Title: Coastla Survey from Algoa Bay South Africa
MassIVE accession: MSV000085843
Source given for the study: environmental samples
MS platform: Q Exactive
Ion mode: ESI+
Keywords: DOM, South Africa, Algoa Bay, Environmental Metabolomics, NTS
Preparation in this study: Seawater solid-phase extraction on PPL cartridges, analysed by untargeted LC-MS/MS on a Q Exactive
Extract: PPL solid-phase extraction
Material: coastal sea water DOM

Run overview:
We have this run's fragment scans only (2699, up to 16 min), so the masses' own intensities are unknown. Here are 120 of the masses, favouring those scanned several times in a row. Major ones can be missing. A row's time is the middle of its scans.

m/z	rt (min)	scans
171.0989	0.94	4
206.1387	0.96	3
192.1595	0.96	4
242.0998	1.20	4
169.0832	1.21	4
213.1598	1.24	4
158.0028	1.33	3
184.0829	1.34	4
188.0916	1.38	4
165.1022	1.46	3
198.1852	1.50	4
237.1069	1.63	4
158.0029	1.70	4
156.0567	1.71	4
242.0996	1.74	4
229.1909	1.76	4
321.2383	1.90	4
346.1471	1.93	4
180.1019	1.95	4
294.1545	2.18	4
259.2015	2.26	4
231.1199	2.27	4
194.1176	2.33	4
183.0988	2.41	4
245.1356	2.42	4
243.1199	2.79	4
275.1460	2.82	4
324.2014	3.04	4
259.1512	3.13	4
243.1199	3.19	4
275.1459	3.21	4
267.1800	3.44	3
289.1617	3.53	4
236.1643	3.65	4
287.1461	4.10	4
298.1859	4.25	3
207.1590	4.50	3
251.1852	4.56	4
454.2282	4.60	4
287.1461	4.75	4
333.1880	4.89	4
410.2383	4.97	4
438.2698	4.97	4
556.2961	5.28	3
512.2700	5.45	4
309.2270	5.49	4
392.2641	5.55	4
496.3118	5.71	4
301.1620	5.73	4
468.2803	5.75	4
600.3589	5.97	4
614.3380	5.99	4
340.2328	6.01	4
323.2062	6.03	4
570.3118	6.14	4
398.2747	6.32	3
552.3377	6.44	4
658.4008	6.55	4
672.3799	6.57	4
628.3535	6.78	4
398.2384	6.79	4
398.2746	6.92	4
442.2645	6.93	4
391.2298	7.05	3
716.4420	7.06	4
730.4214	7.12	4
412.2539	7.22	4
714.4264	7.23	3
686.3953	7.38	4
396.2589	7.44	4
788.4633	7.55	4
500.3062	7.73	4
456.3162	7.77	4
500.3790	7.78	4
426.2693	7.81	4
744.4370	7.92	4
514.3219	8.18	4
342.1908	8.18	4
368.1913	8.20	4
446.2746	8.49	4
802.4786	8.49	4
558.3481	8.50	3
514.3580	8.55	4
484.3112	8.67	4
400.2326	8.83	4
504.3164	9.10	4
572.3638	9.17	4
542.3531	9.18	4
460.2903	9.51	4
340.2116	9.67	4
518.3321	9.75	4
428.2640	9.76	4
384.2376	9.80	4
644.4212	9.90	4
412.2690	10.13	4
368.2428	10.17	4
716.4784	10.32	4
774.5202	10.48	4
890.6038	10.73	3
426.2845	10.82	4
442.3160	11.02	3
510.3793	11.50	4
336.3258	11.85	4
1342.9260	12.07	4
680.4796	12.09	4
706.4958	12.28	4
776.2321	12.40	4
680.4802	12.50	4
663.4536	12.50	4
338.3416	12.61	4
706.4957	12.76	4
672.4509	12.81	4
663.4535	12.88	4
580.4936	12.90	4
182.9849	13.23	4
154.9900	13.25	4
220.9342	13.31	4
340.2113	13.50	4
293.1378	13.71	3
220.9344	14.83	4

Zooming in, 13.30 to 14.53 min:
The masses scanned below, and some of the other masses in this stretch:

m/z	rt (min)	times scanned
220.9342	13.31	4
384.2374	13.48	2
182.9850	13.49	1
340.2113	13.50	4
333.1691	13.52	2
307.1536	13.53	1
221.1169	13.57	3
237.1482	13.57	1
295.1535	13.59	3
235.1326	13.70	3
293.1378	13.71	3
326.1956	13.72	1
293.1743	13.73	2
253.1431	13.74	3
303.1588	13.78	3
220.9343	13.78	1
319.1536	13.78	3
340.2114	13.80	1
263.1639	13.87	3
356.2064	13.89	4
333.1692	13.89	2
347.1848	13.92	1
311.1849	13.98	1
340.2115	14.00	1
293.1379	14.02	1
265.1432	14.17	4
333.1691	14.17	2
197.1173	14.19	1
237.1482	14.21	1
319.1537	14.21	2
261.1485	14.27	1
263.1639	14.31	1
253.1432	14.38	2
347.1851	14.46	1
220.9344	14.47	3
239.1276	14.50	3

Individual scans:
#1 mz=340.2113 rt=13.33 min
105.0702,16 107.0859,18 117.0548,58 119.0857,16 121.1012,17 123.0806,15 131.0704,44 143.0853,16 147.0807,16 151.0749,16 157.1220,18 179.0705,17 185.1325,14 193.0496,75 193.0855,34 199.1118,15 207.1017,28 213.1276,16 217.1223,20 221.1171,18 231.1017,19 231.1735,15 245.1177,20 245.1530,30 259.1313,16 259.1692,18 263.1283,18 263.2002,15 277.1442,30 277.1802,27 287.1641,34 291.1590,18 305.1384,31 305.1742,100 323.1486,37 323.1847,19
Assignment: C18H30NO5+; most likely C18H26O5 as [M+NH4]+. No structure assigned. (p = 0.76).
Fragment ions: 291.1590: C17H23O4+ | 287.1641: C18H23O3+ (loss of 2 H2O + NH3) | 277.1802: C17H25O3+ (loss of CH5NO2) | 277.1442: C16H21O4+ | 263.2002: C17H27O2+ (loss of CH3NO3) | 263.1283: C15H19O4+ | 259.1692: C17H23O2+ | 245.1177: C15H17O3+ | 221.1171: C13H17O3+ | 213.1276: C15H17O+ | 207.1017: C12H15O3+ | 193.0855: C11H13O3+ | 185.1325: C14H17+ | 179.0705: C10H11O3+ | 157.1220: C9H17O2+ | 151.0749: C9H11O2+ | 147.0807: C10H11O+ | 143.0853: C11H11+ | 131.0704: C6H11O3+ | 123.0806: C8H11O+ | 121.1012: C9H13+ | 119.0857: C9H11+ | 117.0548: C5H9O3+ | 107.0859: C8H11+ | 105.0702: C8H9+

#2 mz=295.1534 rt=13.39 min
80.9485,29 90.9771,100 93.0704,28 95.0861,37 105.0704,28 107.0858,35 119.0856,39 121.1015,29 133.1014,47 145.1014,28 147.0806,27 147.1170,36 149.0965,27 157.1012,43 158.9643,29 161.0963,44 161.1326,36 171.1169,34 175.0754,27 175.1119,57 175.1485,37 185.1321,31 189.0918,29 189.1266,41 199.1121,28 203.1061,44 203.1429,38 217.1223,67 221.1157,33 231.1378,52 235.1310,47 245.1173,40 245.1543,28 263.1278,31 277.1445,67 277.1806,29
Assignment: Neutral losses: H2O to 277.1445, CH4O to 263.1278, CH2O2 + H2O to 231.1378, C6H10O5 to 133.1014. Small ions: 171.1169 C13H15+, 161.1326 C12H17+, 157.1012 C12H13+, 149.0965 C10H13O+, 147.1170 C11H15+, 145.1014 C11H13+, 133.1014 C10H13+, 121.1015 C9H13+, 119.0856 C9H11+, 107.0858 C8H11+, 105.0704 C8H9+, 95.0861 C7H11+, 93.0704 C7H9+.

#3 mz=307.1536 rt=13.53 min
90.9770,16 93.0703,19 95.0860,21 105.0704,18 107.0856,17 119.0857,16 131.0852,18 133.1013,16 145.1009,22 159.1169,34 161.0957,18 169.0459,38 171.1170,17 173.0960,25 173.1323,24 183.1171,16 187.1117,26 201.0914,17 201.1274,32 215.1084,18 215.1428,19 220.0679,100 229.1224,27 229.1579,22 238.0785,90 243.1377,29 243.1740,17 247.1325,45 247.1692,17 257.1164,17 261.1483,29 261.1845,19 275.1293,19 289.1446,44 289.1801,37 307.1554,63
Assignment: Composition C17H23O5+; not identified further. (p = 1.00).
Fragment ions: 307.1554: C17H23O5+ (precursor) | 289.1446: C17H21O4+ (loss of H2O) | 261.1483: C16H21O3+ (loss of CH2O2) | 247.1325: C15H19O3+ (loss of C2H4O2) | 243.1377: C16H19O2+ (loss of CH2O2 + H2O) | 229.1224: C15H17O2+ (loss of C2H6O3) | 215.1428: C15H19O+ (loss of C2H4O4) | 201.1274: C14H17O+ | 201.0914: C13H13O2+ | 187.1117: C13H15O+ | 183.1171: C14H15+ | 173.1323: C13H17+ | 173.0960: C12H13O+ | 171.1170: C13H15+ | 161.0957: C11H13O+ | 159.1169: C12H15+ | 145.1009: C11H13+ | 133.1013: C10H13+ | 131.0852: C10H11+ | 119.0857: C9H11+ | 107.0856: C8H11+ | 105.0704: C8H9+ | 95.0860: C7H11+ | 93.0703: C7H9+

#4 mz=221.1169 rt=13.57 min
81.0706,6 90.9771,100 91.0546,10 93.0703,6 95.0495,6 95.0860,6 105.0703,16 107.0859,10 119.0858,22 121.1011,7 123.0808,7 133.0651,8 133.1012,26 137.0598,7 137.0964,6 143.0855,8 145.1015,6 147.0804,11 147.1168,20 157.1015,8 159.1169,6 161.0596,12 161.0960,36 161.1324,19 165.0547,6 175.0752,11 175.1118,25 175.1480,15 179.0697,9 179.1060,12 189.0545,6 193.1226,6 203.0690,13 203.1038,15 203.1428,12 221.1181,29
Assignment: Composition C13H17O3+; not identified further. (p = 1.00).
Fragment ions: 221.1181: C13H17O3+ (precursor) | 193.1226: C12H17O2+ (loss of CO) | 179.1060: C11H15O2+ (loss of C2H2O) | 179.0697: C10H11O3+ (loss of C3H6) | 175.1118: C12H15O+ (loss of CH2O2) | 175.0752: C11H11O2+ (loss of C2H6O) | 165.0547: C9H9O3+ (loss of C4H8) | 161.0960: C11H13O+ (loss of C2H4O2) | 161.0596: C10H9O2+ (loss of C3H8O) | 159.1169: C12H15+ (loss of CH2O3) | 157.1015: C12H13+ (loss of CH2O2 + H2O) | 147.1168: C11H15+ (loss of C2H2O3) | 147.0804: C10H11O+ (loss of C3H6O2) | 145.1015: C11H13+ (loss of C2H4O3) | 143.0855: C11H11+ (loss of C2H6O3) | 137.0964: C9H13O+ (loss of C4H4O2) | 137.0598: C8H9O2+ (loss of C5H8O) | 133.1012: C10H13+ (loss of C3H4O3) | 133.0651: C9H9O+ (loss of C4H8O2) | 123.0808: C8H11O+ (loss of C5H6O2) | 121.1011: C9H13+ | 119.0858: C9H11+ | 107.0859: C8H11+ | 105.0703: C8H9+ | 95.0860: C7H11+ | 95.0495: C6H7O+ | 93.0703: C7H9+ | 91.0546: C7H7+ | 81.0706: C6H9+

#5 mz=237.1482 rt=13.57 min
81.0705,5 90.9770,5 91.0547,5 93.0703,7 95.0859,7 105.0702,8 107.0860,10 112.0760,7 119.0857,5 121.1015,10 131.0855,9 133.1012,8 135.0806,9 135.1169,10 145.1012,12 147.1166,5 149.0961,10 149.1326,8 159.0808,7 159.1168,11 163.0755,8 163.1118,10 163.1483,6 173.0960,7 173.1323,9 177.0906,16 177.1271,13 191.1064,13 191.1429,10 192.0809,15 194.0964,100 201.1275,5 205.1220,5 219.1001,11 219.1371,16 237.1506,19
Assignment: C14H21O3+; most likely C14H20O3 as [M+H]+. No structure assigned.

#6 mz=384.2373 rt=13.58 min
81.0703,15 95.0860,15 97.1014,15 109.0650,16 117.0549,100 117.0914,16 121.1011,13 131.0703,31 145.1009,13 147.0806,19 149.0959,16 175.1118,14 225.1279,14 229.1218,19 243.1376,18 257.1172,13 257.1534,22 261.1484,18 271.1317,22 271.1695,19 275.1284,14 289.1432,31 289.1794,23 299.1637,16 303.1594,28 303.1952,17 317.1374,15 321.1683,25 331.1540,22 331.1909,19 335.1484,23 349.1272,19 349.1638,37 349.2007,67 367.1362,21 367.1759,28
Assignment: Neutral losses: H2O + NH3 to 349.2007. Small ions: 149.0959 C10H13O+, 131.0703 C6H11O3+, 121.1011 C9H13+, 117.0914 C6H13O2+, 117.0549 C5H9O3+, 109.0650 C7H9O+, 97.1014 C7H13+, 95.0860 C7H11+, 81.0703 C6H9+.

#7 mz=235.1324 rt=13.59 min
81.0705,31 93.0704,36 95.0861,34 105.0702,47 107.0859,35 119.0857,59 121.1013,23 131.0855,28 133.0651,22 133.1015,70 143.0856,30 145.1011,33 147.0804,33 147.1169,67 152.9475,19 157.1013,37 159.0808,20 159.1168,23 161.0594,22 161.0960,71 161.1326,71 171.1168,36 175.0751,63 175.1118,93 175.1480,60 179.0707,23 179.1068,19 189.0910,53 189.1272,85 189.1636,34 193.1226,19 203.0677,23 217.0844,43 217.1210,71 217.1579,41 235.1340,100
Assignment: Neutral losses: CH2O2 to 189.1272, C2H6O to 189.0910, C2H4O2 to 175.1118, C2H2O3 to 161.1326. Small ions: 171.1168 C13H15+, 161.1326 C12H17+, 161.0960 C11H13O+, 159.1168 C12H15+, 157.1013 C12H13+, 147.1169 C11H15+, 147.0804 C10H11O+, 145.1011 C11H13+, 143.0856 C11H11+, 133.1015 C10H13+, 131.0855 C10H11+, 121.1013 C9H13+, 119.0857 C9H11+, 107.0859 C8H11+, 105.0702 C8H9+, 95.0861 C7H11+, 93.0704 C7H9+, 81.0705 C6H9+.

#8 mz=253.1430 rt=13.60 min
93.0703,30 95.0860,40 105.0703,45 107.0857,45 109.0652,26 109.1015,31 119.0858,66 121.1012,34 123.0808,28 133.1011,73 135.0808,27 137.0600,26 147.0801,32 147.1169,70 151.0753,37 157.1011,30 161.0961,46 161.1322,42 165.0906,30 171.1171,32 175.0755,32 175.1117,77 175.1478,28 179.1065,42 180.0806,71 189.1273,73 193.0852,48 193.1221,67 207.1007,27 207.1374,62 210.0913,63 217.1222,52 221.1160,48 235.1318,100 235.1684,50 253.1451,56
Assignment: C14H21O4+; most likely C14H20O4 as [M+H]+. No structure assigned. (p = 0.89).
Fragment ions: 253.1451: C14H21O4+ (precursor) | 217.1222: C14H17O2+ (loss of 2 H2O) | 207.1374: C13H19O2+ (loss of CH2O2) | 193.1221: C12H17O2+ (loss of C2H4O2) | 189.1273: C13H17O+ (loss of CH2O2 + H2O) | 179.1065: C11H15O2+ (loss of C3H6O2) | 175.1478: C13H19+ (loss of CH2O4) | 175.1117: C12H15O+ (loss of C2H6O3) | 175.0755: C11H11O2+ | 171.1171: C13H15+ | 165.0906: C10H13O2+ (loss of C4H8O2) | 161.1322: C12H17+ (loss of C2H4O4) | 161.0961: C11H13O+ (loss of C3H8O3) | 157.1011: C12H13+ | 151.0753: C9H11O2+ | 147.1169: C11H15+ | 147.0801: C10H11O+ | 137.0600: C8H9O2+ | 135.0808: C9H11O+ | 133.1011: C10H13+ | 123.0808: C8H11O+ | 121.1012: C9H13+ | 119.0858: C9H11+ | 109.1015: C8H13+ | 109.0652: C7H9O+ | 107.0857: C8H11+ | 105.0703: C8H9+ | 95.0860: C7H11+ | 93.0703: C7H9+

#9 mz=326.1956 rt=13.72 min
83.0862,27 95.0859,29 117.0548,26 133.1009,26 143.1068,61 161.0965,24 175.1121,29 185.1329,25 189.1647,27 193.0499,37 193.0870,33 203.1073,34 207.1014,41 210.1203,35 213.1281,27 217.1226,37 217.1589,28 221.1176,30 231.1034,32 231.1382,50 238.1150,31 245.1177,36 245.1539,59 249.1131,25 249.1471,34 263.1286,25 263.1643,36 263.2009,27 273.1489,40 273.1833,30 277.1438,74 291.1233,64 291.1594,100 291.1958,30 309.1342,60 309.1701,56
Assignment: C17H28NO5+; most likely C17H24O5 as [M+NH4]+. No structure assigned. (p = 0.72).
Fragment ions: 309.1701: C17H25O5+ (loss of NH3) | 291.1594: C17H23O4+ (loss of H2O + NH3) | 277.1438: C16H21O4+ | 273.1489: C17H21O3+ (loss of 2 H2O + NH3) | 263.1643: C16H23O3+ (loss of CH5NO2) | 263.1286: C15H19O4+ | 249.1131: C14H17O4+ | 245.1539: C16H21O2+ | 245.1177: C15H17O3+ | 231.1382: C15H19O2+ | 221.1176: C13H17O3+ | 217.1589: C15H21O+ | 217.1226: C14H17O2+ | 213.1281: C15H17O+ | 207.1014: C12H15O3+ | 193.0870: C11H13O3+ | 189.1647: C14H21+ | 185.1329: C14H17+ | 175.1121: C12H15O+ | 161.0965: C11H13O+ | 143.1068: C8H15O2+ | 133.1009: C10H13+ | 117.0548: C5H9O3+ | 95.0859: C7H11+ | 83.0862: C6H11+

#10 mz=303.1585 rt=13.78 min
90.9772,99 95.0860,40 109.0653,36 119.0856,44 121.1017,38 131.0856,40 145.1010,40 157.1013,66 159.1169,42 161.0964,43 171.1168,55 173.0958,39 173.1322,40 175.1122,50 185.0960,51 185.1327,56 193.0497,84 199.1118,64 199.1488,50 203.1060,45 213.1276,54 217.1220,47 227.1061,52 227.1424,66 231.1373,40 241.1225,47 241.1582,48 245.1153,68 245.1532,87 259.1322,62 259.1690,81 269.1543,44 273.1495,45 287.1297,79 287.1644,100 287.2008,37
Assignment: Best ion formula, uncertain: C18H23O4+. This scan alone may not settle the call. (p = 0.71).
Fragment ions: 273.1495: C17H21O3+ (loss of CH2O) | 259.1690: C17H23O2+ (loss of CO2) | 245.1532: C16H21O2+ (loss of C2H2O2) | 241.1582: C17H21O+ (loss of CH2O3) | 241.1225: C16H17O2+ (loss of C2H6O2) | 227.1061: C15H15O2+ (loss of C3H8O2) | 217.1220: C14H17O2+ (loss of C4H6O2) | 213.1276: C15H17O+ (loss of C3H6O3) | 199.1488: C15H19+ | 199.1118: C14H15O+ | 193.0497: C10H9O4+ | 185.1327: C14H17+ | 185.0960: C13H13O+ | 175.1122: C12H15O+ | 173.1322: C13H17+ | 173.0958: C12H13O+ | 171.1168: C13H15+ | 161.0964: C11H13O+ | 159.1169: C12H15+ | 157.1013: C12H13+ | 145.1010: C11H13+ | 131.0856: C10H11+ | 121.1017: C9H13+ | 119.0856: C9H11+ | 109.0653: C7H9O+ | 95.0860: C7H11+

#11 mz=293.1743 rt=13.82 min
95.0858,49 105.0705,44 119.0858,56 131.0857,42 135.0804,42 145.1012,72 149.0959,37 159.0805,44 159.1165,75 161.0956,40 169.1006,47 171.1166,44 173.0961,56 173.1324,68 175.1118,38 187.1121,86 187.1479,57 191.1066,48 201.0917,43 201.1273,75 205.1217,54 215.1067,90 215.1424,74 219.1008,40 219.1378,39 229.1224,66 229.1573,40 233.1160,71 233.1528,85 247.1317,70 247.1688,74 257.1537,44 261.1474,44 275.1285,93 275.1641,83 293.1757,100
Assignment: Composition C17H25O4+; not identified further. (p = 1.00).
Fragment ions: 293.1757: C17H25O4+ (precursor) | 275.1641: C17H23O3+ (loss of H2O) | 257.1537: C17H21O2+ (loss of 2 H2O) | 247.1688: C16H23O2+ (loss of CH2O2) | 229.1224: C15H17O2+ | 219.1378: C14H19O2+ (loss of C3H6O2) | 215.1067: C14H15O2+ | 205.1217: C13H17O2+ (loss of C4H8O2) | 201.1273: C14H17O+ (loss of C3H8O3) | 191.1066: C12H15O2+ | 187.1479: C14H19+ | 187.1121: C13H15O+ | 175.1118: C12H15O+ | 173.1324: C13H17+ | 173.0961: C12H13O+ | 171.1166: C13H15+ | 161.0956: C11H13O+ | 159.1165: C12H15+ | 159.0805: C11H11O+ | 149.0959: C10H13O+ | 145.1012: C11H13+ | 135.0804: C9H11O+ | 131.0857: C10H11+ | 119.0858: C9H11+ | 105.0705: C8H9+ | 95.0858: C7H11+

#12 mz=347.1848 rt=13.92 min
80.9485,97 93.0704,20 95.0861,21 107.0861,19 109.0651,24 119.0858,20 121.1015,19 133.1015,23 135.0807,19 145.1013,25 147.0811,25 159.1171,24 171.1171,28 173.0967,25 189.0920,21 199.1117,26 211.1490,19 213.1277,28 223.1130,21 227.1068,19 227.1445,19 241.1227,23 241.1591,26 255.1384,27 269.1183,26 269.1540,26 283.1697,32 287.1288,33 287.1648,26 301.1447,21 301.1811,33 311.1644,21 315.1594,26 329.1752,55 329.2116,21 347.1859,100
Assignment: Composition C20H27O5+; not identified further. (p = 0.99).
Fragment ions: 347.1859: C20H27O5+ (precursor) | 329.1752: C20H25O4+ (loss of H2O) | 315.1594: C19H23O4+ (loss of CH4O) | 311.1644: C20H23O3+ (loss of 2 H2O) | 301.1811: C19H25O3+ (loss of CH2O2) | 301.1447: C18H21O4+ (loss of C2H6O) | 287.1648: C18H23O3+ (loss of C2H4O2) | 287.1288: C17H19O4+ (loss of C3H8O) | 283.1697: C19H23O2+ (loss of CH2O2 + H2O) | 269.1540: C18H21O2+ (loss of C2H6O3) | 269.1183: C17H17O3+ | 255.1384: C17H19O2+ (loss of C3H8O3) | 241.1591: C17H21O+ | 241.1227: C16H17O2+ | 227.1068: C15H15O2+ | 213.1277: C15H17O+ | 211.1490: C16H19+ | 199.1117: C14H15O+ | 189.0920: C12H13O2+ | 173.0967: C12H13O+ | 171.1171: C13H15+ | 159.1171: C12H15+ | 147.0811: C10H11O+ | 145.1013: C11H13+ | 135.0807: C9H11O+ | 133.1015: C10H13+ | 121.1015: C9H13+ | 119.0858: C9H11+ | 109.0651: C7H9O+ | 107.0861: C8H11+ | 95.0861: C7H11+ | 93.0704: C7H9+

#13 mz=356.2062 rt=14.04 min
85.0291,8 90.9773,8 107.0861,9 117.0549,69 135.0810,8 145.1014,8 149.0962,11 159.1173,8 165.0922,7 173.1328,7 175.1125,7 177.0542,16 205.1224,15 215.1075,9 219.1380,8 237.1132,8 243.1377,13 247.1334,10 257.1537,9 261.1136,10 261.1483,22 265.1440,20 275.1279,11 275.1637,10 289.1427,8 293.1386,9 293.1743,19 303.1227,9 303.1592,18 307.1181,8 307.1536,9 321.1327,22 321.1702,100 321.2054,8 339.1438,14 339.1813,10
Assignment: C18H30NO6+; most likely C18H26O6 as [M+NH4]+. No structure assigned. (p = 0.88).
Fragment ions: 339.1813: C18H27O6+ (loss of NH3) | 321.1702: C18H25O5+ (loss of H2O + NH3) | 307.1536: C17H23O5+ | 303.1592: C18H23O4+ (loss of 2 H2O + NH3) | 293.1743: C17H25O4+ (loss of CH5NO2) | 293.1386: C16H21O5+ | 275.1637: C17H23O3+ | 275.1279: C16H19O4+ | 265.1440: C15H21O4+ (loss of C3H9NO2) | 261.1483: C16H21O3+ | 257.1537: C17H21O2+ | 247.1334: C15H19O3+ | 243.1377: C16H19O2+ | 237.1132: C13H17O4+ | 219.1380: C14H19O2+ | 205.1224: C13H17O2+ | 177.0542: C10H9O3+ | 175.1125: C12H15O+ | 173.1328: C13H17+ | 165.0922: C10H13O2+ | 159.1173: C12H15+ | 149.0962: C10H13O+ | 145.1014: C11H13+ | 135.0810: C9H11O+ | 117.0549: C5H9O3+ | 107.0861: C8H11+ | 85.0291: C4H5O2+

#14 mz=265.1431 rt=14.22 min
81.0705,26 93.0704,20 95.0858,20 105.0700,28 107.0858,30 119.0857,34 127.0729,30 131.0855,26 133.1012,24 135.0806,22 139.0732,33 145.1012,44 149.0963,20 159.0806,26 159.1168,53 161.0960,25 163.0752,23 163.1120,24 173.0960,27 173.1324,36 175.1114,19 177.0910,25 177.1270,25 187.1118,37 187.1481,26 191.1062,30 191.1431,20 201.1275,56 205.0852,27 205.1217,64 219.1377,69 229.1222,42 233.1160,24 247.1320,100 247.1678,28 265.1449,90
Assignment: Composition C15H21O4+; not identified further. (p = 1.00).
Fragment ions: 265.1449: C15H21O4+ (precursor) | 229.1222: C15H17O2+ (loss of 2 H2O) | 219.1377: C14H19O2+ (loss of CH2O2) | 205.1217: C13H17O2+ (loss of C2H4O2) | 201.1275: C14H17O+ (loss of CH2O2 + H2O) | 191.1431: C13H19O+ (loss of C2H2O3) | 191.1062: C12H15O2+ (loss of C3H6O2) | 187.1481: C14H19+ (loss of CH2O4) | 187.1118: C13H15O+ (loss of C2H6O3) | 177.1270: C12H17O+ (loss of C3H4O3) | 177.0910: C11H13O2+ (loss of C4H8O2) | 175.1114: C12H15O+ (loss of C3H6O3) | 173.1324: C13H17+ (loss of C2H4O4) | 173.0960: C12H13O+ (loss of C3H8O3) | 163.1120: C11H15O+ | 163.0752: C10H11O2+ | 161.0960: C11H13O+ | 159.1168: C12H15+ | 159.0806: C11H11O+ | 149.0963: C10H13O+ | 145.1012: C11H13+ | 135.0806: C9H11O+ | 133.1012: C10H13+ | 131.0855: C10H11+ | 119.0857: C9H11+ | 107.0858: C8H11+ | 105.0700: C8H9+ | 95.0858: C7H11+ | 93.0704: C7H9+ | 81.0705: C6H9+

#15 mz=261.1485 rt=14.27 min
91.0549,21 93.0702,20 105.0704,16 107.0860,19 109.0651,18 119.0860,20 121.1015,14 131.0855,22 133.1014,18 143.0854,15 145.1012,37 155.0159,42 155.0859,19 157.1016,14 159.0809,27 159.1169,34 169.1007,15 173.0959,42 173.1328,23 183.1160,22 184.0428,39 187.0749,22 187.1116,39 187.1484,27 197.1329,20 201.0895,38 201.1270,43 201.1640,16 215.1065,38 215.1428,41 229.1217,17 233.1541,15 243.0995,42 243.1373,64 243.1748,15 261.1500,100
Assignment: Composition C16H21O3+; not identified further. (p = 1.00).
Fragment ions: 261.1500: C16H21O3+ (precursor) | 233.1541: C15H21O2+ (loss of CO) | 229.1217: C15H17O2+ (loss of CH4O) | 215.1428: C15H19O+ (loss of CH2O2) | 215.1065: C14H15O2+ (loss of C2H6O) | 201.1270: C14H17O+ (loss of C2H4O2) | 197.1329: C15H17+ (loss of CH2O2 + H2O) | 187.1484: C14H19+ (loss of C2H2O3) | 187.1116: C13H15O+ (loss of C3H6O2) | 187.0749: C12H11O2+ (loss of C4H10O) | 173.1328: C13H17+ (loss of C3H4O3) | 173.0959: C12H13O+ (loss of C4H8O2) | 169.1007: C13H13+ (loss of C3H8O3) | 159.1169: C12H15+ | 159.0809: C11H11O+ | 157.1016: C12H13+ | 155.0859: C12H11+ | 145.1012: C11H13+ | 143.0854: C11H11+ | 133.1014: C10H13+ | 131.0855: C10H11+ | 121.1015: C9H13+ | 119.0860: C9H11+ | 109.0651: C7H9O+ | 107.0860: C8H11+ | 105.0704: C8H9+ | 93.0702: C7H9+ | 91.0549: C7H7+

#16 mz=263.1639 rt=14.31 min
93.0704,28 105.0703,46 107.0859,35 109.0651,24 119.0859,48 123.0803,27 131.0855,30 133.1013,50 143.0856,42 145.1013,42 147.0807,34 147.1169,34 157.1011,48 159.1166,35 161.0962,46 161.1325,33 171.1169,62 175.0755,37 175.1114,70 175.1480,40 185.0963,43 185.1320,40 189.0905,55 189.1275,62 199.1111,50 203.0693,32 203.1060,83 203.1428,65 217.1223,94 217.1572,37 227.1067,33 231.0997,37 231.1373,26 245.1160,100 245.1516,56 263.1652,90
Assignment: Composition C16H23O3+; not identified further. (p = 1.00).
Fragment ions: 263.1652: C16H23O3+ (precursor) | 217.1223: C14H17O2+ (loss of C2H6O) | 203.1428: C14H19O+ (loss of C2H4O2) | 203.1060: C13H15O2+ (loss of C3H8O) | 199.1111: C14H15O+ | 189.1275: C13H17O+ (loss of C3H6O2) | 189.0905: C12H13O2+ (loss of C4H10O) | 185.1320: C14H17+ (loss of C2H6O3) | 185.0963: C13H13O+ | 175.1480: C13H19+ (loss of C3H4O3) | 175.1114: C12H15O+ (loss of C4H8O2) | 175.0755: C11H11O2+ (loss of C5H12O) | 171.1169: C13H15+ (loss of C3H8O3) | 161.1325: C12H17+ | 161.0962: C11H13O+ | 159.1166: C12H15+ | 157.1011: C12H13+ | 147.1169: C11H15+ | 147.0807: C10H11O+ | 145.1013: C11H13+ | 143.0856: C11H11+ | 133.1013: C10H13+ | 131.0855: C10H11+ | 123.0803: C8H11O+ | 119.0859: C9H11+ | 109.0651: C7H9O+ | 107.0859: C8H11+ | 105.0703: C8H9+ | 93.0704: C7H9+

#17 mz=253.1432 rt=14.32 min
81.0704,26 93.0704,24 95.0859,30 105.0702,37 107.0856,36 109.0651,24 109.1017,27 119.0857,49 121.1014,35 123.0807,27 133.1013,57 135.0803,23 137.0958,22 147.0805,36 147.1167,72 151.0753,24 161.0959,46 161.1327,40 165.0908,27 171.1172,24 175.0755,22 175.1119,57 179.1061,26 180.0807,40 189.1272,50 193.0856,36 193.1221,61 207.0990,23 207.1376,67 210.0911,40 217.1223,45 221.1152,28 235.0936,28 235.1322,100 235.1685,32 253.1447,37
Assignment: C14H21O4+; most likely C14H20O4 as [M+H]+. No structure assigned. (p = 0.80).
Fragment ions: 253.1447: C14H21O4+ (precursor) | 217.1223: C14H17O2+ (loss of 2 H2O) | 207.1376: C13H19O2+ (loss of CH2O2) | 193.1221: C12H17O2+ (loss of C2H4O2) | 193.0856: C11H13O3+ (loss of C3H8O) | 189.1272: C13H17O+ (loss of CH2O2 + H2O) | 179.1061: C11H15O2+ (loss of C3H6O2) | 175.1119: C12H15O+ (loss of C2H6O3) | 175.0755: C11H11O2+ | 171.1172: C13H15+ | 165.0908: C10H13O2+ (loss of C4H8O2) | 161.1327: C12H17+ (loss of C2H4O4) | 161.0959: C11H13O+ (loss of C3H8O3) | 151.0753: C9H11O2+ | 147.1167: C11H15+ | 147.0805: C10H11O+ | 137.0958: C9H13O+ | 135.0803: C9H11O+ | 133.1013: C10H13+ | 123.0807: C8H11O+ | 121.1014: C9H13+ | 119.0857: C9H11+ | 109.1017: C8H13+ | 109.0651: C7H9O+ | 107.0856: C8H11+ | 105.0702: C8H9+ | 95.0859: C7H11+ | 93.0704: C7H9+ | 81.0704: C6H9+

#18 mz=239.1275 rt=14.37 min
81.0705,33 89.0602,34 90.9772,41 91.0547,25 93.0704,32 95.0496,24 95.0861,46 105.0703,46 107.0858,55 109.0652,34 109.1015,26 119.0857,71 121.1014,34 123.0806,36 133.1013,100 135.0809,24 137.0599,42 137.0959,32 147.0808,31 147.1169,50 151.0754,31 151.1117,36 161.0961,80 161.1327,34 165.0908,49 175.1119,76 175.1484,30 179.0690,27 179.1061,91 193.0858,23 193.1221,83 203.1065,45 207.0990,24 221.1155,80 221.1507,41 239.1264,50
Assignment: C13H19O4+; most likely C13H18O4 as [M+H]+. No structure assigned. (p = 0.82).
Fragment ions: 239.1264: C13H19O4+ (precursor) | 203.1065: C13H15O2+ (loss of 2 H2O) | 193.1221: C12H17O2+ (loss of CH2O2) | 193.0858: C11H13O3+ (loss of C2H6O) | 179.1061: C11H15O2+ (loss of C2H4O2) | 175.1119: C12H15O+ (loss of CH2O2 + H2O) | 165.0908: C10H13O2+ (loss of C3H6O2) | 161.1327: C12H17+ (loss of CH2O4) | 161.0961: C11H13O+ (loss of C2H6O3) | 151.1117: C10H15O+ (loss of C3H4O3) | 151.0754: C9H11O2+ (loss of C4H8O2) | 147.1169: C11H15+ (loss of C2H4O4) | 147.0808: C10H11O+ (loss of C3H8O3) | 137.0959: C9H13O+ | 137.0599: C8H9O2+ | 135.0809: C9H11O+ | 133.1013: C10H13+ | 123.0806: C8H11O+ | 121.1014: C9H13+ | 119.0857: C9H11+ | 109.1015: C8H13+ | 109.0652: C7H9O+ | 107.0858: C8H11+ | 105.0703: C8H9+ | 95.0861: C7H11+ | 95.0496: C6H7O+ | 93.0704: C7H9+ | 91.0547: C7H7+ | 89.0602: C4H9O2+ | 81.0705: C6H9+

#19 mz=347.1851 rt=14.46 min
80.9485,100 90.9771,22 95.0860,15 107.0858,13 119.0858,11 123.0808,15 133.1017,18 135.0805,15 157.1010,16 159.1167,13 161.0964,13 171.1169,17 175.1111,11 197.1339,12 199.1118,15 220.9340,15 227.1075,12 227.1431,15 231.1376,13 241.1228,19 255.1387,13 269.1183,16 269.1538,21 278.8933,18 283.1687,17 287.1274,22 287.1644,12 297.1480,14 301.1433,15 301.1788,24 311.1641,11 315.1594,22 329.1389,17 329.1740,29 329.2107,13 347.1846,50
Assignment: Composition C20H27O5+; not identified further. (p = 0.99).
Possible structures (probability): 0.15 gibberellin A4 methyl ester, C=C1CC23CC1CCC2C12CCC(O)C(C)(C(=O)O1)C2C3C(=O)OC as [M+H]+ | 0.05 Amarolide, CC1CC(O)C(=O)C2(C)C1CC1OC(=O)CC3C(C)C(=O)C(O)C2C13C as [M+H-H2O]+ | 0.04 gibberellin A20 methyl ester, C=C1CC23CC1(O)CCC2C12CCCC(C)(C(=O)O1)C2C3C(=O)OC as [M+H]+ | 0.76 other
Fragment ions: 347.1846: C20H27O5+ (precursor) | 315.1594: C19H23O4+ (loss of CH4O) | 311.1641: C20H23O3+ (loss of 2 H2O) | 301.1433: C18H21O4+ (loss of C2H6O) | 287.1644: C18H23O3+ (loss of C2H4O2) | 287.1274: C17H19O4+ (loss of C3H8O) | 269.1538: C18H21O2+ (loss of C2H6O3) | 269.1183: C17H17O3+ | 255.1387: C17H19O2+ (loss of C3H8O3) | 241.1228: C16H17O2+ | 231.1376: C15H19O2+ | 227.1431: C16H19O+ | 227.1075: C15H15O2+ | 199.1118: C14H15O+ | 175.1111: C12H15O+ | 171.1169: C13H15+ | 161.0964: C11H13O+ | 159.1167: C12H15+ | 157.1010: C12H13+ | 135.0805: C9H11O+ | 133.1017: C10H13+ | 123.0808: C8H11O+ | 119.0858: C9H11+ | 107.0858: C8H11+ | 95.0860: C7H11+

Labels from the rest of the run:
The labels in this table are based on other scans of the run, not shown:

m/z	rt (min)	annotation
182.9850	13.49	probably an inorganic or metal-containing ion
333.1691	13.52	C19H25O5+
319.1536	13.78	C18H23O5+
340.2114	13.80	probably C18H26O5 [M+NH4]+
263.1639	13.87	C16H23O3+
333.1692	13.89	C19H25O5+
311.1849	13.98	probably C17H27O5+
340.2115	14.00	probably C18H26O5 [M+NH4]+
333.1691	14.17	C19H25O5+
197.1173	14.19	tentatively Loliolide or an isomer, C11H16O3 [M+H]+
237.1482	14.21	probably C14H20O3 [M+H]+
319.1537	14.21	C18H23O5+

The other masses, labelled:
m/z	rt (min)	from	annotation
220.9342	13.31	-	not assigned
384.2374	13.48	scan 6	not assigned
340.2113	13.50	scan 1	probably C18H26O5 [M+NH4]+
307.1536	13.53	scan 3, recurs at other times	C17H23O5+ (perhaps background, or a peak's tail)
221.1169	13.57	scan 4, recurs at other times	C13H17O3+ (perhaps background, or a peak's tail)
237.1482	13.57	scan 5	probably C14H20O3 [M+H]+
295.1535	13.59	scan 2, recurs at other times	not assigned (perhaps background, or a peak's tail)
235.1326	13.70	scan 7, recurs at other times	not assigned (perhaps background, or a peak's tail)
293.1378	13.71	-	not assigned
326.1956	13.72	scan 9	probably C17H24O5 [M+NH4]+
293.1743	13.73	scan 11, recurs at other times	C17H25O4+ (perhaps background, or a peak's tail)
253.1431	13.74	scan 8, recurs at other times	probably C14H20O4 [M+H]+ (perhaps background, or a peak's tail)
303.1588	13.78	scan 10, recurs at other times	tentatively C18H23O4+ (perhaps background, or a peak's tail)
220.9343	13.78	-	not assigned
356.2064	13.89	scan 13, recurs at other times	probably C18H26O6 [M+NH4]+ (perhaps background, or a peak's tail)
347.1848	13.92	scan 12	C20H27O5+
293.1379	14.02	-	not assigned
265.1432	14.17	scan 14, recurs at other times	C15H21O4+ (perhaps background, or a peak's tail)
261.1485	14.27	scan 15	C16H21O3+
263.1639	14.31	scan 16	C16H23O3+
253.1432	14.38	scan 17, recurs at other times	probably C14H20O4 [M+H]+ (perhaps background, or a peak's tail)
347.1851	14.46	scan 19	C20H27O5+
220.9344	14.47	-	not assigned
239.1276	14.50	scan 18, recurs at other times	probably C13H18O4 [M+H]+ (perhaps background, or a peak's tail)